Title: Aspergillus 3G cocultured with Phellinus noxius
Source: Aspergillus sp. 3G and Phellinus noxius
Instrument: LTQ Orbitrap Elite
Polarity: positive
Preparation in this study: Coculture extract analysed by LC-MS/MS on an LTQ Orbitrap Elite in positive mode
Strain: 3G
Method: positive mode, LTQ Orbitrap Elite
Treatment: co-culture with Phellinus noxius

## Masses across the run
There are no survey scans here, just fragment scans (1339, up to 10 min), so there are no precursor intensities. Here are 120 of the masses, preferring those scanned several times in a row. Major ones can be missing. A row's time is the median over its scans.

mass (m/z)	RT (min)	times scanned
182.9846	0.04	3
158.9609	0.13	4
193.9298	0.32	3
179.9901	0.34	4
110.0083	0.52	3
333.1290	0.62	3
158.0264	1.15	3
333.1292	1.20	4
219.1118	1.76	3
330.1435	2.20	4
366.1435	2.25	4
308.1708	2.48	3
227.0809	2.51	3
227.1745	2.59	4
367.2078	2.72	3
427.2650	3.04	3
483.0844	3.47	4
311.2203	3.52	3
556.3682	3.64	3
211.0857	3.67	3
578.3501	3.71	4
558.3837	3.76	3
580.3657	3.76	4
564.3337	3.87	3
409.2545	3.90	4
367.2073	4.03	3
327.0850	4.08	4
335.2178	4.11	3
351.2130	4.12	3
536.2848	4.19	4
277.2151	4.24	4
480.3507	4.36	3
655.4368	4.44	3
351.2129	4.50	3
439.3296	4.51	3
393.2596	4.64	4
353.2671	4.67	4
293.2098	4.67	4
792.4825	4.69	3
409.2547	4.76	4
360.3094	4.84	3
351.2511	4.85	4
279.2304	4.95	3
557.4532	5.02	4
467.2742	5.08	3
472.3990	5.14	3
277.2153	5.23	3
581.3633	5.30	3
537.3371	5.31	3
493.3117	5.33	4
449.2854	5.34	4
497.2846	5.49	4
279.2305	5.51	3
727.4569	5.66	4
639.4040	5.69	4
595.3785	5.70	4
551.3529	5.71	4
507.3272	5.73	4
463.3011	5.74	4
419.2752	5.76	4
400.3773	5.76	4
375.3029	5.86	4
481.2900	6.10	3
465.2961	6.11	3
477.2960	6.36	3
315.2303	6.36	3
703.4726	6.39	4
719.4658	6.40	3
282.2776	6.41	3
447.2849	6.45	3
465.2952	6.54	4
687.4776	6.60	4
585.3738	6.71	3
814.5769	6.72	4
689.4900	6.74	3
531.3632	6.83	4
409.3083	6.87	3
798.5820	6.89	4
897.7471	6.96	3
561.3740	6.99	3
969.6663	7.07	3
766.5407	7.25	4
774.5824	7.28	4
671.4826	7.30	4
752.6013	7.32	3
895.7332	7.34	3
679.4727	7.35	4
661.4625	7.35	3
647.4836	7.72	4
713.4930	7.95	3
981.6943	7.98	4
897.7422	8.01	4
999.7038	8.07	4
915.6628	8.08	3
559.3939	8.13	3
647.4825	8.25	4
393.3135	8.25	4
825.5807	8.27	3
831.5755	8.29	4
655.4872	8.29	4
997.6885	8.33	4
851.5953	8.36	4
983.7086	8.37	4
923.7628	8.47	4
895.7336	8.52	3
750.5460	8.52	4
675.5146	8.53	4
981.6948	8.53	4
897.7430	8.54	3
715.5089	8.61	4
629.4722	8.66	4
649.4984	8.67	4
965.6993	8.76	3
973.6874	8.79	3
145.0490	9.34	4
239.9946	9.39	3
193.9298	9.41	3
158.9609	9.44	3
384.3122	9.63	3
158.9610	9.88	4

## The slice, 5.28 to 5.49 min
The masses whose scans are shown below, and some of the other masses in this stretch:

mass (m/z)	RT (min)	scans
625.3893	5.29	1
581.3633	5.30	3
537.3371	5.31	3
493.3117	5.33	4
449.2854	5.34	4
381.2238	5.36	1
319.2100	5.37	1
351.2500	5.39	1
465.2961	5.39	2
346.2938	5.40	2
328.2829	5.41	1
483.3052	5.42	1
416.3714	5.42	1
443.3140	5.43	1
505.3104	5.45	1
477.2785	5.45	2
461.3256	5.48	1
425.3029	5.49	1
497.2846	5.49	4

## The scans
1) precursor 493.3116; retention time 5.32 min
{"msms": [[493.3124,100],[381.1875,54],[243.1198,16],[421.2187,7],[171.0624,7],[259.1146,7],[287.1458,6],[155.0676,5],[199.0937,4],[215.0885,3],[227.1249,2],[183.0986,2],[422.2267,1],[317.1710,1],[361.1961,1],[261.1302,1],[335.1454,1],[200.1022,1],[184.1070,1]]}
Ion formula probably C26H46NaO7+. This spectrum alone may not be enough to confirm it. Confidence 0.64.

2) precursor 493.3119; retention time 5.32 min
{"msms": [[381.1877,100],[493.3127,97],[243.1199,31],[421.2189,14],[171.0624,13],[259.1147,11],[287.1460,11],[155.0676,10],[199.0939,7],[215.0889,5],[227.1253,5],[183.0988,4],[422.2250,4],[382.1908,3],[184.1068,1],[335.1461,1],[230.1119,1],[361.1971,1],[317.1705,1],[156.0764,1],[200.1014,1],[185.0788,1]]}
Ion formula probably C26H46NaO7+. This spectrum alone may not be enough to confirm it. Confidence 0.54.

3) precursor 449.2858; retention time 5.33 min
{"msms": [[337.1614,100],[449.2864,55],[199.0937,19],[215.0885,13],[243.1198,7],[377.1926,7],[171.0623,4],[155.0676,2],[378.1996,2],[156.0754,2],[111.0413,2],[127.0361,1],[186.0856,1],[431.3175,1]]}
Likely formula C24H42O6 ([M+Na]+, ion C24H42NaO6+). Confidence 0.99. Class: Benzene and substituted derivatives.
Chance of each structure for C24H42O6 [M+Na]+: CC(C)(C)CC(C)(C)c1ccc(OCCOCCOCCOCCOCCO)cc1 (0.47) | something else (0.53)

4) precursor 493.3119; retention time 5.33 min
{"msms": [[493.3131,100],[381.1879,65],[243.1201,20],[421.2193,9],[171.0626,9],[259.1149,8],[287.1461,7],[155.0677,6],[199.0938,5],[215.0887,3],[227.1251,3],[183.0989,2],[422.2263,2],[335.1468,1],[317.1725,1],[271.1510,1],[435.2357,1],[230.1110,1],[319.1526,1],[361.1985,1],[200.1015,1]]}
Ion formula probably C26H46NaO7+. This spectrum alone may not be enough to confirm it. Confidence 0.54.

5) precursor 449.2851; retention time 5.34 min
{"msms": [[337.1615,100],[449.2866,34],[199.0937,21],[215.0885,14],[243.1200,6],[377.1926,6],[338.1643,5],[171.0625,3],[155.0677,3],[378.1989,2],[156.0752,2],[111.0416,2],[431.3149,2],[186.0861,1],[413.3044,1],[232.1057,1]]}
Peaks explained: 337.1615 C16H26NaO6+, 215.0885 C8H16NaO5+, 199.0937 C8H16NaO4+. Likely formula C24H42O6 ([M+Na]+, ion C24H42NaO6+). Confidence 0.99. Class: Benzene and substituted derivatives.
Chance of each structure for C24H42O6 [M+Na]+: CC(C)(C)CC(C)(C)c1ccc(OCCOCCOCCOCCOCCO)cc1 (0.47) | something else (0.53)

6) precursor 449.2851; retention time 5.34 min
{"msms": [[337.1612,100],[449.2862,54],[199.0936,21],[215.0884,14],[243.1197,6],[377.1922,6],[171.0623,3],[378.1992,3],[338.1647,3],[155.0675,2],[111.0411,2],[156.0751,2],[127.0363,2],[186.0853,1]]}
Peaks explained: 377.1922 C19H30NaO6+, 337.1612 C16H26NaO6+, 243.1197 C10H20NaO5+, 215.0884 C8H16NaO5+, 199.0936 C8H16NaO4+. Likely formula C24H42O6 ([M+Na]+, ion C24H42NaO6+). Confidence 0.99. Class: Benzene and substituted derivatives.
Chance of each structure for C24H42O6 [M+Na]+: CC(C)(C)CC(C)(C)c1ccc(OCCOCCOCCOCCOCCO)cc1 (0.47) | something else (0.53)

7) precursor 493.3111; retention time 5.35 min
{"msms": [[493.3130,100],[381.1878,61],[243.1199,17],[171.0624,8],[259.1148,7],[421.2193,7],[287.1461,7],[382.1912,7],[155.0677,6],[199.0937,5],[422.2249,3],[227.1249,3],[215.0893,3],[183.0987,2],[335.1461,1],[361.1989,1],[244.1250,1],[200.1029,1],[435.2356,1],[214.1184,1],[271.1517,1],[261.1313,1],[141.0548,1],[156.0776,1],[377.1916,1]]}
Ion formula probably C26H46NaO7+. This spectrum alone may not be enough to confirm it. Confidence 0.71.

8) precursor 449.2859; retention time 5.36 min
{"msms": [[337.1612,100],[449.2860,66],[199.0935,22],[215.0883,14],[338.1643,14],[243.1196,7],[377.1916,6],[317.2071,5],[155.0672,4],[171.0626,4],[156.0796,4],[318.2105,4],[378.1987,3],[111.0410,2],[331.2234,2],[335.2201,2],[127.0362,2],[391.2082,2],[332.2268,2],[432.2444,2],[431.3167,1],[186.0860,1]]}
Assigned product ions: 337.1612 C16H26NaO6+, 243.1196 C10H20NaO5+, 215.0883 C8H16NaO5+, 199.0935 C8H16NaO4+. Likely formula C24H42O6 ([M+Na]+, ion C24H42NaO6+). Confidence 0.99. Class: Benzene and substituted derivatives.
Chance of each structure for C24H42O6 [M+Na]+: CC(C)(C)CC(C)(C)c1ccc(OCCOCCOCCOCCOCCO)cc1 (0.47) | something else (0.53)

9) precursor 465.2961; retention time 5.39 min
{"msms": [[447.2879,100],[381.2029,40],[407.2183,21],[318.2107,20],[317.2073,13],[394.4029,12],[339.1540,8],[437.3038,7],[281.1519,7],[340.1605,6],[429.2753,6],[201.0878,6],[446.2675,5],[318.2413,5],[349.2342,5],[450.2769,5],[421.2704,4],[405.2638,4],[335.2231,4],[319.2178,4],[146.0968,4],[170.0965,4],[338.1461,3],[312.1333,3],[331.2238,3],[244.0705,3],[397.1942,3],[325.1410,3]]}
Losses from the precursor: H2O to 447.2879. Ion formula probably C28H42NaO4+. Another ion of the same compound would help confirm this.

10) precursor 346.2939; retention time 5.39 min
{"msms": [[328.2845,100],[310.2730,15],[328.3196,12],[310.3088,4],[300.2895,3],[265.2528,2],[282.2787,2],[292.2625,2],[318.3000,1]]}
Assigned product ions: 328.2845 C19H38NO3+, 310.2730 C19H36NO2+. Likely formula C19H39NO4 ([M+H]+, ion C19H40NO4+). Confidence 0.99.

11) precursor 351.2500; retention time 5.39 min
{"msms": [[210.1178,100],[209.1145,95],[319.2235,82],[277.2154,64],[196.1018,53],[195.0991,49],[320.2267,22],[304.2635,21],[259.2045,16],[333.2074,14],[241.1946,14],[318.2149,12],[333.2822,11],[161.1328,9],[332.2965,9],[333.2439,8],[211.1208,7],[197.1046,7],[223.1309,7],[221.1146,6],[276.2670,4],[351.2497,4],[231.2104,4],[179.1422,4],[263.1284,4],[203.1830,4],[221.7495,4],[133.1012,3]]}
Ion formula probably C19H36NaO4+. Another ion of the same compound would help confirm this. Confidence 0.81.

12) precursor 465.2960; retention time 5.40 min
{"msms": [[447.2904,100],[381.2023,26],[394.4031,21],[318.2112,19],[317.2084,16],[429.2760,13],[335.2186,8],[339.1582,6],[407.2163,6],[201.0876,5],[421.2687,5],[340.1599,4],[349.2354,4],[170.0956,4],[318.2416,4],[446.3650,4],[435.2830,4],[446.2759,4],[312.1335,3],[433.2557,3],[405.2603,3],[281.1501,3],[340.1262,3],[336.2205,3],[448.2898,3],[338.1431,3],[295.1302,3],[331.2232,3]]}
Losses from the precursor: 2 H2O to 429.2760. The ion is C28H42NaO4+. Another ion of the same compound would help confirm this.

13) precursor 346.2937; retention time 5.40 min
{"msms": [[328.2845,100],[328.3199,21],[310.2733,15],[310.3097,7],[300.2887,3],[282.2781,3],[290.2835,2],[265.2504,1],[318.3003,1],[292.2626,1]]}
Fragments: 328.2845 C19H38NO3+, 310.2733 C19H36NO2+. Likely formula C19H39NO4 ([M+H]+, ion C19H40NO4+). Confidence 0.99.

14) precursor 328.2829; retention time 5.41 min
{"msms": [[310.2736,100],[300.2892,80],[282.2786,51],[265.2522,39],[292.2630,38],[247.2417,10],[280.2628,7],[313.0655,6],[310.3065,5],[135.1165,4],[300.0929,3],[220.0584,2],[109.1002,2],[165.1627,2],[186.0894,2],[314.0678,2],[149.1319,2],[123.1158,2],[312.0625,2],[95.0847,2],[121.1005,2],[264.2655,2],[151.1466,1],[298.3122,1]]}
Elutes with scan 10, and the two masses fit one molecule, C19H39NO4, as [M+H]+ there and [M+H-H2O]+ here. That would make the ion C19H38NO3+.

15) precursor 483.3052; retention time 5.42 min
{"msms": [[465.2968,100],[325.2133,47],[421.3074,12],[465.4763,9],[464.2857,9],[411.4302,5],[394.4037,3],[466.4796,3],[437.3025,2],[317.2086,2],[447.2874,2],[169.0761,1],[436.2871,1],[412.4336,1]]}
Losses from the precursor: H2O to 465.2968. Formula candidates: C23H48O8P+, score 0.54. If right, neutral C23H47O8P, [M+H]+. If C23H48O8P+: fragments: 465.2968 C23H46O7P+, 421.3074 C22H46O5P+, 325.2133 C15H34O5P+. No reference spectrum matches.

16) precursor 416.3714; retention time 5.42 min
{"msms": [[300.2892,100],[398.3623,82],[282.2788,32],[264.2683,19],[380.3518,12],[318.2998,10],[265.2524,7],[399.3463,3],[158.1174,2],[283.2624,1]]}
Losses from the precursor: H2O to 398.3623, 2 H2O to 380.3518. Assigned ions: 398.3623 C24H48NO3+, 380.3518 C24H46NO2+, 318.2998 C18H40NO3+, 300.2892 C18H38NO2+, 282.2788 C18H36NO+. Likely the lipid Cer 24:0;O3 (C24H49NO4, [M+H]+). Confidence 0.84.

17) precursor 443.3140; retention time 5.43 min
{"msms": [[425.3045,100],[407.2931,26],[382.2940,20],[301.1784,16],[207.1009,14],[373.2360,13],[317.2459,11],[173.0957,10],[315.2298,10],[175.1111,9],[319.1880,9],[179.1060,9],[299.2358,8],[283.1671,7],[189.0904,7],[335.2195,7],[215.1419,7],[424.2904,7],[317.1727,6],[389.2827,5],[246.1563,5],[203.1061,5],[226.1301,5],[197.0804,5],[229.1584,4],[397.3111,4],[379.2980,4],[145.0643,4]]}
Fragments: 425.3045 C28H41O3+, 407.2931 C28H39O2+, 301.1784 C19H25O3+. The ion is C28H43O4+. Confidence 0.98.

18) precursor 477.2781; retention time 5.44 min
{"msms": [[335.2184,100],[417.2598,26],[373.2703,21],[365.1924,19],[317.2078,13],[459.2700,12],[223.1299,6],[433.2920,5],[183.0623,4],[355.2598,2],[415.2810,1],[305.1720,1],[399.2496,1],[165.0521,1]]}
Losses from the precursor: H2O to 459.2700, C2H4O2 to 417.2598. Formula: undetermined. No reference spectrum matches.

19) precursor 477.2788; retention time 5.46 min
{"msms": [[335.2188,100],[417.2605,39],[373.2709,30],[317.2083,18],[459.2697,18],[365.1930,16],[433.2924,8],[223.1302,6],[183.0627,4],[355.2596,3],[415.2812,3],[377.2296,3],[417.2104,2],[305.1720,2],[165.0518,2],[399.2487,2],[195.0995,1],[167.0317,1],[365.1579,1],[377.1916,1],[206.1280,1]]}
Losses from the precursor: H2O to 459.2697, C2H4O2 to 417.2605. Formula candidates: C25H42NaO7+, score 0.49. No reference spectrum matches.

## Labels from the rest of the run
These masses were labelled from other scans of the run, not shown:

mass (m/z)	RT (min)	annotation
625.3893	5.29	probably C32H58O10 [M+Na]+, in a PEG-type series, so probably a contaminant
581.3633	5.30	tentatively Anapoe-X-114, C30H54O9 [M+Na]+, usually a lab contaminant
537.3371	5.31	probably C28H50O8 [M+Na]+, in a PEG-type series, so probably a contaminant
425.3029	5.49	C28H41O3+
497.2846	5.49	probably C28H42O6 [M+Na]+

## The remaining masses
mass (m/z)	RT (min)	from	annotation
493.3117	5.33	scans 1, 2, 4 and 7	tentatively C26H46NaO7+, in a PEG-type series, so probably a contaminant
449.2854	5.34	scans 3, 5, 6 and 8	probably C24H42O6 [M+Na]+, in a PEG-type series, so probably a contaminant
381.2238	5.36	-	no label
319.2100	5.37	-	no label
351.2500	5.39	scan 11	tentatively C19H36NaO4+
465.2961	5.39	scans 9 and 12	tentatively C28H42NaO4+
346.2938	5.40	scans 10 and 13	probably C19H39NO4 [M+H]+
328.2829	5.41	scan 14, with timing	probably [M+H-H2O]+ of the molecule that gives 346.2938 (C19H39NO4)
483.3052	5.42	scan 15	no label
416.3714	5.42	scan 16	likely Cer 24:0;O3, C24H49NO4 [M+H]+
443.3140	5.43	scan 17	C28H43O4+
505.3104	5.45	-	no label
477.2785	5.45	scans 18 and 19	no label
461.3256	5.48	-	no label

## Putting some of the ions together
- At 5.40 min, 2 masses probably come from one molecule, C19H39NO4: 346.2938 [M+H]+ and 328.2829 [M+H-H2O]+.